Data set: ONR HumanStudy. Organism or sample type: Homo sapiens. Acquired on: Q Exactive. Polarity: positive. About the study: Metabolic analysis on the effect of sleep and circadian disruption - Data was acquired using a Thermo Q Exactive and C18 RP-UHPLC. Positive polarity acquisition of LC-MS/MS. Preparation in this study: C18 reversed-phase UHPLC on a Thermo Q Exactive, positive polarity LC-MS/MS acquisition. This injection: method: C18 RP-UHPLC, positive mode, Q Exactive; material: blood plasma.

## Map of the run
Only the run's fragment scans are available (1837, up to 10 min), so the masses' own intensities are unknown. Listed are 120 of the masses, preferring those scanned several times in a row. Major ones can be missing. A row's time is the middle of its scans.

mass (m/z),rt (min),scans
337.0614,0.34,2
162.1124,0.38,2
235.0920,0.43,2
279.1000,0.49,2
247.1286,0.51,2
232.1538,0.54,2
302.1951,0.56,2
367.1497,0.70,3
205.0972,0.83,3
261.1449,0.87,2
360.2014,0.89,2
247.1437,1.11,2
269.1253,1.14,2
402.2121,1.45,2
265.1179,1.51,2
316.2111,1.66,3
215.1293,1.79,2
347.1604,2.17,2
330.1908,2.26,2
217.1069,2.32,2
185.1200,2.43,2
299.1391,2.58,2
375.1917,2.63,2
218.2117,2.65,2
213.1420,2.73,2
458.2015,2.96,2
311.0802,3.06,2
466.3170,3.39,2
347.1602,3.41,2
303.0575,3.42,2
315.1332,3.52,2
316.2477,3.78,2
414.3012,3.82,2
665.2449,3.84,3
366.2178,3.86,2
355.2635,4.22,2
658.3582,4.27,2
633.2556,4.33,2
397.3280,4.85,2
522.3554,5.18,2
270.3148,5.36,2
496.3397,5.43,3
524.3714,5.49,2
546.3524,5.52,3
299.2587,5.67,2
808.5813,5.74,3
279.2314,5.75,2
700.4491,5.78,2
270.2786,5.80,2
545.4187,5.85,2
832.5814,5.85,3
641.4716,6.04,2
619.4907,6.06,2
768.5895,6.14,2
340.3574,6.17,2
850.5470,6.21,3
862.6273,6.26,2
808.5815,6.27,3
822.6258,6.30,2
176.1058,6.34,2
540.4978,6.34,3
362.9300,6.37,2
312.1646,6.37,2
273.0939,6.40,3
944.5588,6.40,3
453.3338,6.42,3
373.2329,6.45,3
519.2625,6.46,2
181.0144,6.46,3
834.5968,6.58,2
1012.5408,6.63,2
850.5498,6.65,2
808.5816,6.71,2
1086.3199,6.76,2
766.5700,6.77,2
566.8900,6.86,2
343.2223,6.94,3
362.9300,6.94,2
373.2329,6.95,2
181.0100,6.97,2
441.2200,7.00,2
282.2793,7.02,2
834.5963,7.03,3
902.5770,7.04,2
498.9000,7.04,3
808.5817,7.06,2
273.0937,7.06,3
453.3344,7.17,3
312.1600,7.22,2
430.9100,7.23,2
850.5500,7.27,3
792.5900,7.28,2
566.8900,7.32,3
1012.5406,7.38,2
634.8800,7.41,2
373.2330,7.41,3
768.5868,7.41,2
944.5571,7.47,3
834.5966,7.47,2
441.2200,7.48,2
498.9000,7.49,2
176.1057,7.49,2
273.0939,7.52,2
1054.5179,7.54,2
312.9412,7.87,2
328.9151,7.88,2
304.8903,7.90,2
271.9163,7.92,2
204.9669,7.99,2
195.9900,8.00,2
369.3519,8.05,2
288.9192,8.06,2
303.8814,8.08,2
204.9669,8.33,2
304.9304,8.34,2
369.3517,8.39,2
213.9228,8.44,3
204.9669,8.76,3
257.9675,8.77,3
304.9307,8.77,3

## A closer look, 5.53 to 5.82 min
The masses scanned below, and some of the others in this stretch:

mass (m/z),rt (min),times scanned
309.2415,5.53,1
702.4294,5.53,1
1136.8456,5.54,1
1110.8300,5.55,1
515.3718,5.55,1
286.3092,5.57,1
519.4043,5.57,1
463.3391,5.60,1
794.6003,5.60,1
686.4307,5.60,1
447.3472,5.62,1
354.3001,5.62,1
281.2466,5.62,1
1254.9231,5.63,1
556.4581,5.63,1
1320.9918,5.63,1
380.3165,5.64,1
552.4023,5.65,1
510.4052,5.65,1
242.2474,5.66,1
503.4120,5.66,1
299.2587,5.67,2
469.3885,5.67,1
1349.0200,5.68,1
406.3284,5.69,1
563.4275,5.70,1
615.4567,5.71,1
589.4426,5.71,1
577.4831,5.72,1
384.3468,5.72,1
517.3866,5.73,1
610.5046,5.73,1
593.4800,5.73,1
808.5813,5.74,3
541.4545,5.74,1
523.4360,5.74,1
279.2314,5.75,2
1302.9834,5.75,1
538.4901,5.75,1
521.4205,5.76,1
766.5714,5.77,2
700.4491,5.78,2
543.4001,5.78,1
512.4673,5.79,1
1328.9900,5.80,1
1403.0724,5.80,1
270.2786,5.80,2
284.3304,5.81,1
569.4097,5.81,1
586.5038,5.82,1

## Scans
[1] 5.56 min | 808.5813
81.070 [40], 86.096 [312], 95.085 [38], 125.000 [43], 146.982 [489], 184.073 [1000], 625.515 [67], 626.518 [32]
Tentative composition C44H84NNaO8P+.
Annotated peaks: 146.982: C2H5NaO4P+; 86.096: C5H12N+; 81.070: C6H9+

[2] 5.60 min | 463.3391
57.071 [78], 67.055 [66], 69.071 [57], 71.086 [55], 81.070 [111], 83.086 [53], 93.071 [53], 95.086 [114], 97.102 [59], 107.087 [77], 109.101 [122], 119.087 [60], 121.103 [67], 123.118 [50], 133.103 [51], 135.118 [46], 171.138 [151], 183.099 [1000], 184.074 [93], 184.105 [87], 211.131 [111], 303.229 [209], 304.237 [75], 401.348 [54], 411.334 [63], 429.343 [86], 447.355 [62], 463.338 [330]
Fragments with one fitting formula: 109.101 C8H13+, 97.102 C7H13+, 95.086 C7H11+, 83.086 C6H11+, 81.070 C6H9+, 71.086 C5H11+, 69.071 C5H9+, 67.055 C5H7+, 57.071 C4H9+. No formula scored well. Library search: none.

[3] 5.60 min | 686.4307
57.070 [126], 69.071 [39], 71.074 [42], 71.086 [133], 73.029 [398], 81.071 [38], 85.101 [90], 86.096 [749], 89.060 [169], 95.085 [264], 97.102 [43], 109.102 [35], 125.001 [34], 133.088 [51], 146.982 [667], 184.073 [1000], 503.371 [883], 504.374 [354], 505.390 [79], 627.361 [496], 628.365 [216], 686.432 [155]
Fragments with one fitting formula: 95.085 C7H11+, 89.060 C4H9O2+, 86.096 C5H12N+, 85.101 C6H13+, 73.029 C3H5O2+, 71.086 C5H11+, 57.070 C4H9+. No formula scored well. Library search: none.

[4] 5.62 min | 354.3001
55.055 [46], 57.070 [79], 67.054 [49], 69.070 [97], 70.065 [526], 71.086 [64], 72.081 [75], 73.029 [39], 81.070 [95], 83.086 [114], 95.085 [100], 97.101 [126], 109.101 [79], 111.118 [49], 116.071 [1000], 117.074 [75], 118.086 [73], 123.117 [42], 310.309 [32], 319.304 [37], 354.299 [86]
The ion is C21H40NO3+. Class: Carboxylic acids and derivatives.
Annotated peaks: 354.299: precursor; 123.117: C9H15+; 118.086: C5H12NO2+; 116.071: C5H10NO2+; 109.101: C8H13+; 97.101: C7H13+; 95.085: C7H11+; 83.086: C6H11+; 81.070: C6H9+; 72.081: C4H10N+; 71.086: C5H11+; 70.065: C4H8N+; 69.070: C5H9+; 67.054: C5H7+; 57.070: C4H9+; 55.055: C4H7+

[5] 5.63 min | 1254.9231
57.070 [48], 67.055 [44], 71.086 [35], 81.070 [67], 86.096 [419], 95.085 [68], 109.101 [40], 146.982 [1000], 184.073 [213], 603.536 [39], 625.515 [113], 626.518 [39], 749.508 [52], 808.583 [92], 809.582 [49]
Fragments with one fitting formula: 95.085 C7H11+, 86.096 C5H12N+, 81.070 C6H9+. No formula scored well. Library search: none.

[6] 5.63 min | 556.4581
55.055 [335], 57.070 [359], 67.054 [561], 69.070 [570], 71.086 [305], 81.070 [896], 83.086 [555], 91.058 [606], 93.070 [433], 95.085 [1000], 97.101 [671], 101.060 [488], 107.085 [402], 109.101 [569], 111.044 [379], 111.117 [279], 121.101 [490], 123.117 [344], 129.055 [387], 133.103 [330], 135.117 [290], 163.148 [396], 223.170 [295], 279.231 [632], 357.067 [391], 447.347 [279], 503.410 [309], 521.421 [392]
Tentative composition C32H62NO6+. This scan alone may not settle the call.
Annotated peaks: 521.421: C32H57O5+ (loss of H2O + NH3); 503.410: C32H55O4+ (loss of 2 H2O + NH3); 279.231: C18H31O2+; 223.170: C14H23O2+; 163.148: C12H19+; 135.117: C10H15+; 129.055: C6H9O3+; 123.117: C9H15+; 121.101: C9H13+; 111.117: C8H15+; 111.044: C6H7O2+; 109.101: C8H13+; 107.085: C8H11+; 101.060: C5H9O2+; 97.101: C7H13+; 95.085: C7H11+; 93.070: C7H9+; 83.086: C6H11+; 81.070: C6H9+; 71.086: C5H11+; 69.070: C5H9+; 67.054: C5H7+; 57.070: C4H9+; 55.055: C4H7+

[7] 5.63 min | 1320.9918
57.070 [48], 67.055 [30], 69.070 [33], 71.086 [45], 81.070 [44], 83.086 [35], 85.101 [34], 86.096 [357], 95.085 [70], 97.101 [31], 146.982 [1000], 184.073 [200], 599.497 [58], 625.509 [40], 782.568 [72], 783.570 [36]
Fragments with one fitting formula: 95.085 C7H11+, 86.096 C5H12N+. No formula scored well. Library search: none.

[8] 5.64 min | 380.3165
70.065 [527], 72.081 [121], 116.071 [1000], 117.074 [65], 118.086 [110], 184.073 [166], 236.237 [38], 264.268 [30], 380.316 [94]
A weak lead: FA 18:2 amide of valine, C23H41NO3, [M+H]+.
Annotated peaks: 380.316: precursor; 118.086: C5H12NO2+; 116.071: C5H10NO2+; 72.081: C4H10N+; 70.065: C4H8N+

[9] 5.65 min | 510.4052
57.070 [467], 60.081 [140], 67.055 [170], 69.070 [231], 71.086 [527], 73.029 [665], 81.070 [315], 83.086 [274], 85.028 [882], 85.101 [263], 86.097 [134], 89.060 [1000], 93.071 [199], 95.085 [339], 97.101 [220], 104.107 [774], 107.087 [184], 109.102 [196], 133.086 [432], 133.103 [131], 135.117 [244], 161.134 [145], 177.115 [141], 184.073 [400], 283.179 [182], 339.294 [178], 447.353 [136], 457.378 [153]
Fragments with one fitting formula: 135.117 C10H15+, 104.107 C5H14NO+, 97.101 C7H13+, 95.085 C7H11+, 93.071 C7H9+, 89.060 C4H9O2+, 86.097 C5H12N+, 85.101 C6H13+, 85.028 C4H5O2+, 83.086 C6H11+, 81.070 C6H9+, 73.029 C3H5O2+, 71.086 C5H11+, 69.070 C5H9+, 67.055 C5H7+, 60.081 C3H10N+, 57.070 C4H9+. No formula scored well. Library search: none.

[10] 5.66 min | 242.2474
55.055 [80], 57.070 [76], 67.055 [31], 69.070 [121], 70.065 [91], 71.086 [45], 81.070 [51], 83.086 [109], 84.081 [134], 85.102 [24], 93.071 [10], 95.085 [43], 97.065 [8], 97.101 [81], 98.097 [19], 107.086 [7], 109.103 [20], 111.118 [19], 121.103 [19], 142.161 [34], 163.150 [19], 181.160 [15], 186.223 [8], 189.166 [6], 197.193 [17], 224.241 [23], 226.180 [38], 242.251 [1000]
Formula candidates: C15H32NO+, score 0.77. If right, neutral C15H31NO, [M+H]+. Assuming C15H32NO+: assigned product ions: 107.086 C8H11+, 97.101 C7H13+, 97.065 C6H9O+, 95.085 C7H11+, 93.071 C7H9+, 85.102 C6H13+, 84.081 C5H10N+, 83.086 C6H11+, 81.070 C6H9+, 71.086 C5H11+, 70.065 C4H8N+, 69.070 C5H9+, 67.055 C5H7+, 57.070 C4H9+, 55.055 C4H7+. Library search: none.

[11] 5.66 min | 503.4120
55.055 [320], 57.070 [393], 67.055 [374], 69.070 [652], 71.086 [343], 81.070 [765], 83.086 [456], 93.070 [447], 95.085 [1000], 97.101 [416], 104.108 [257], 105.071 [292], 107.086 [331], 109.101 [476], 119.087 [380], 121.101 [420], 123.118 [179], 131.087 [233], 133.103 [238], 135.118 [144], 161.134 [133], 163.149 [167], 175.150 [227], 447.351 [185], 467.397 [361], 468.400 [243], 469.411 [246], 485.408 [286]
Tentative composition C32H55O4+. This scan alone may not settle the call.
Annotated peaks: 163.149: C12H19+; 135.118: C10H15+; 123.118: C9H15+; 121.101: C9H13+; 109.101: C8H13+; 107.086: C8H11+; 97.101: C7H13+; 95.085: C7H11+; 93.070: C7H9+; 83.086: C6H11+; 81.070: C6H9+; 71.086: C5H11+; 69.070: C5H9+; 67.055: C5H7+; 57.070: C4H9+; 55.055: C4H7+

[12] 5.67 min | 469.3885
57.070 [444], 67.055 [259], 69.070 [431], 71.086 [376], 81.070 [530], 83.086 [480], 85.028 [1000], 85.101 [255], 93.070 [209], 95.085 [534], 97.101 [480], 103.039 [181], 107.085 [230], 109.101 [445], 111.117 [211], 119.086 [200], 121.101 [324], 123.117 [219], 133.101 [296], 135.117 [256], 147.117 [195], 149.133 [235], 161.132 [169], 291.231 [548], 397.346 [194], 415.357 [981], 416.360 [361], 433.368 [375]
Mass differences fit 2 H2O to 433.368, 3 H2O to 415.357. Formula candidates: C28H53O5+, score 0.77. If right, neutral C28H52O5, [M+H]+. Assuming C28H53O5+: fragments: 433.368 C28H49O3+, 415.357 C28H47O2+, 397.346 C28H45O+, 161.132 C12H17+, 149.133 C11H17+, 147.117 C11H15+, 135.117 C10H15+, 133.101 C10H13+, 123.117 C9H15+, 121.101 C9H13+, 119.086 C9H11+, 111.117 C8H15+, 109.101 C8H13+, 107.085 C8H11+, 103.039 C4H7O3+, 97.101 C7H13+, 95.085 C7H11+, 93.070 C7H9+, 85.101 C6H13+, 85.028 C4H5O2+, 83.086 C6H11+, 81.070 C6H9+, 71.086 C5H11+, 69.070 C5H9+, 67.055 C5H7+, 57.070 C4H9+. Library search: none.

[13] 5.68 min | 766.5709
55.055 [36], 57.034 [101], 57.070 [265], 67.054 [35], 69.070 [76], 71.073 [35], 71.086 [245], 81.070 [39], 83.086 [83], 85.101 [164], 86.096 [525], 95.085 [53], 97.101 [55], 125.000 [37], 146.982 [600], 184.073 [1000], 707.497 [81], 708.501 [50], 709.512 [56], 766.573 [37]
Tentative composition C44H81NO7P+.
Annotated peaks: 766.573: precursor; 709.512: C41H74O7P+ (loss of C3H7N); 707.497: C41H72O7P+ (loss of C3H9N); 184.073: C5H15NO4P+; 97.101: C7H13+; 95.085: C7H11+; 86.096: C5H12N+; 85.101: C6H13+; 83.086: C6H11+; 71.086: C5H11+; 69.070: C5H9+; 57.070: C4H9+; 57.034: C3H5O+

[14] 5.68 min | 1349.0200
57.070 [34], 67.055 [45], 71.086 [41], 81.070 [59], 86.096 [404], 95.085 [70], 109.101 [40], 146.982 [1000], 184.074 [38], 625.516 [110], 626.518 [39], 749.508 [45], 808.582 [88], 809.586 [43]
Fragments with one fitting formula: 95.085 C7H11+, 86.096 C5H12N+, 81.070 C6H9+. No formula scored well. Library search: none.

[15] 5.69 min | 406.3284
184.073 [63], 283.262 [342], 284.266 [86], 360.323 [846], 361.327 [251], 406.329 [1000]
Likely formula C23H45NO3 ([M+Na]+, ion C23H45NNaO3+). This ion alone may not settle the call.
Annotated peaks: 406.329: precursor; 360.323: C22H43NNaO+ (loss of CH2O2); 283.262: C18H35O2+

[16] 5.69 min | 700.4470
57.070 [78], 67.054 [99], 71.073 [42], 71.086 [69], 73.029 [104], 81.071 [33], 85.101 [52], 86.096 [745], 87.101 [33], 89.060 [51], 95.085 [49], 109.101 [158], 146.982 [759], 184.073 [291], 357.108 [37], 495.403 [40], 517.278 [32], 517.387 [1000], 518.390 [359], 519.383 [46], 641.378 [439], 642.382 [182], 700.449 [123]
Likely the lipid PC 27:1;O (C35H68NO9P, [M+Na]+).
Annotated peaks: 700.449: precursor; 641.378: C32H59NaO9P+ (loss of C3H9N); 146.982: C2H5NaO4P+; 109.101: C8H13+; 95.085: C7H11+; 86.096: C5H12N+; 85.101: C6H13+; 73.029: C3H5O2+; 71.086: C5H11+; 67.054: C5H7+; 57.070: C4H9+

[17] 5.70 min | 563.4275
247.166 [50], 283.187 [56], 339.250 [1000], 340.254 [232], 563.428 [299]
Tentative composition C32H60NaO6+.
Annotated peaks: 563.428: precursor; 339.250: C18H36NaO4+; 283.187: C14H28NaO4+; 247.166: C14H24NaO2+

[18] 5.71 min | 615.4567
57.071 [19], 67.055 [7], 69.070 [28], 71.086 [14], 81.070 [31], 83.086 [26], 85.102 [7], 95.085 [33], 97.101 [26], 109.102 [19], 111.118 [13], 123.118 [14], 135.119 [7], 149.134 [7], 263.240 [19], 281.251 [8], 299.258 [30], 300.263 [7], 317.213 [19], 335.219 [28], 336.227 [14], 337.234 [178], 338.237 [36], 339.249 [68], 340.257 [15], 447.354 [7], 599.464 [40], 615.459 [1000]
Fragments with one fitting formula: 97.101 C7H13+, 95.085 C7H11+, 83.086 C6H11+, 81.070 C6H9+, 71.086 C5H11+, 69.070 C5H9+, 57.071 C4H9+. Formula candidates: C33H63N2O8+, score 0.20. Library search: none.

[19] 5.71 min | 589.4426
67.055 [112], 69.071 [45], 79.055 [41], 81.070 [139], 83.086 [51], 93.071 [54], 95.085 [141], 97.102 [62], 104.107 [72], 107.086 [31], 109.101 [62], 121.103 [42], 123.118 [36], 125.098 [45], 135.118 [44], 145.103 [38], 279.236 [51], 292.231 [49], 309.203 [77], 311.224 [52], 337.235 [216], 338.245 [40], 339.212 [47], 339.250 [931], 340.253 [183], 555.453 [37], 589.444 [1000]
Fragments with one fitting formula: 109.101 C8H13+, 104.107 C5H14NO+, 95.085 C7H11+, 93.071 C7H9+, 83.086 C6H11+, 81.070 C6H9+, 67.055 C5H7+. No formula scored well. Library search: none.

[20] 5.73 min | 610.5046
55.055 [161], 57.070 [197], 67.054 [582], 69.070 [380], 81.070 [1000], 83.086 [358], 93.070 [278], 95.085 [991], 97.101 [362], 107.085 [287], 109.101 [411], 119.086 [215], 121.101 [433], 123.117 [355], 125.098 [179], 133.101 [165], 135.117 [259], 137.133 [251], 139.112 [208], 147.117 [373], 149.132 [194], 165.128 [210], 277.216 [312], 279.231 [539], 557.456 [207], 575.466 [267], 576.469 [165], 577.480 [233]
A weak lead: FA 36:4;O4, C36H64O6, [M+NH4]+.
Annotated peaks: 575.466: C36H63O5+ (loss of H2O + NH3); 557.456: C36H61O4+ (loss of 2 H2O + NH3); 279.231: C18H31O2+; 277.216: C18H29O2+; 165.128: C11H17O+; 149.132: C11H17+; 147.117: C11H15+; 139.112: C9H15O+; 137.133: C10H17+; 135.117: C10H15+; 133.101: C10H13+; 123.117: C9H15+; 121.101: C9H13+; 119.086: C9H11+; 109.101: C8H13+; 107.085: C8H11+; 97.101: C7H13+; 95.085: C7H11+; 93.070: C7H9+; 83.086: C6H11+; 81.070: C6H9+; 69.070: C5H9+; 67.054: C5H7+; 57.070: C4H9+; 55.055: C4H7+

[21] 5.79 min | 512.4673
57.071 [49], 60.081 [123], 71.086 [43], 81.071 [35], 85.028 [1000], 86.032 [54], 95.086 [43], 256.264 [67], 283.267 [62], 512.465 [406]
The ion is C31H62NO4+.
Annotated peaks: 512.465: precursor; 256.264: C16H34NO+; 95.086: C7H11+; 85.028: C4H5O2+; 71.086: C5H11+; 60.081: C3H10N+; 57.071: C4H9+

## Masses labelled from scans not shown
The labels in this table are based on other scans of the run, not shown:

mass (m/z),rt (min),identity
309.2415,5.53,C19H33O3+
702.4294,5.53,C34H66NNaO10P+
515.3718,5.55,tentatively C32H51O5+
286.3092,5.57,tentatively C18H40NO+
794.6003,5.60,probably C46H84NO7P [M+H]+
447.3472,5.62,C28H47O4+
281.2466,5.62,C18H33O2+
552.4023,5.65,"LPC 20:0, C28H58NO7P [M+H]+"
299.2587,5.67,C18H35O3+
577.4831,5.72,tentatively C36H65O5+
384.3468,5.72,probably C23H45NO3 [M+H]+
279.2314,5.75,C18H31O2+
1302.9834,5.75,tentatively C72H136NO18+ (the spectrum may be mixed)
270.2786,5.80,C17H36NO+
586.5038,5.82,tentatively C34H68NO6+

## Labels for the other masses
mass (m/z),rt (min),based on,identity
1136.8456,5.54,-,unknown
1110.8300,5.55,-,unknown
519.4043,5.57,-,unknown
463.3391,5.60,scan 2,unknown
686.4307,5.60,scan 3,unknown
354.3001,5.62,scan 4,C21H40NO3+
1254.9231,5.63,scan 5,unknown
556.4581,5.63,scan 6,tentatively C32H62NO6+
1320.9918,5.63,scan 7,unknown
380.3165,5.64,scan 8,"tentatively FA 18:2 amide of valine, C23H41NO3 [M+H]+"
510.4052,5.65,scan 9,unknown
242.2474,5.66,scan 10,unknown
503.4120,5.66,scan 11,tentatively C32H55O4+
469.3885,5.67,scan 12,unknown
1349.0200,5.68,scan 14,unknown
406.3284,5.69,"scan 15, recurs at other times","probably C23H45NO3 [M+Na]+ (perhaps background, or a peak's tail)"
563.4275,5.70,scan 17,tentatively C32H60NaO6+
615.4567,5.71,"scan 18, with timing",probably [M+Na]+ of the molecule that gives 610.5046 (tentatively FA 36:4;O4)
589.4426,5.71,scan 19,unknown
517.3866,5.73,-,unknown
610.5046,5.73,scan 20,"tentatively FA 36:4;O4, C36H64O6 [M+NH4]+"
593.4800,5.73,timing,probably [M+H]+ of the molecule that gives 610.5046 (tentatively FA 36:4;O4)
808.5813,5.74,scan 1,tentatively C44H84NNaO8P+
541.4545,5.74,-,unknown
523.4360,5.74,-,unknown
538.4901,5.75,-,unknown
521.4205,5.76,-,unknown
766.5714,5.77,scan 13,tentatively C44H81NO7P+
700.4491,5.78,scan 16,"likely PC 27:1;O, C35H68NO9P [M+Na]+"
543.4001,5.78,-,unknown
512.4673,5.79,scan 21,C31H62NO4+
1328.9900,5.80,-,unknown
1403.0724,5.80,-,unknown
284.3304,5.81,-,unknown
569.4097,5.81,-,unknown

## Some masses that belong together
- At 5.73 min, 3 masses probably come from one molecule, tentatively FA 36:4;O4 (C36H64O6): 610.5046 [M+NH4]+, 593.4800 [M+H]+ and 615.4567 [M+Na]+.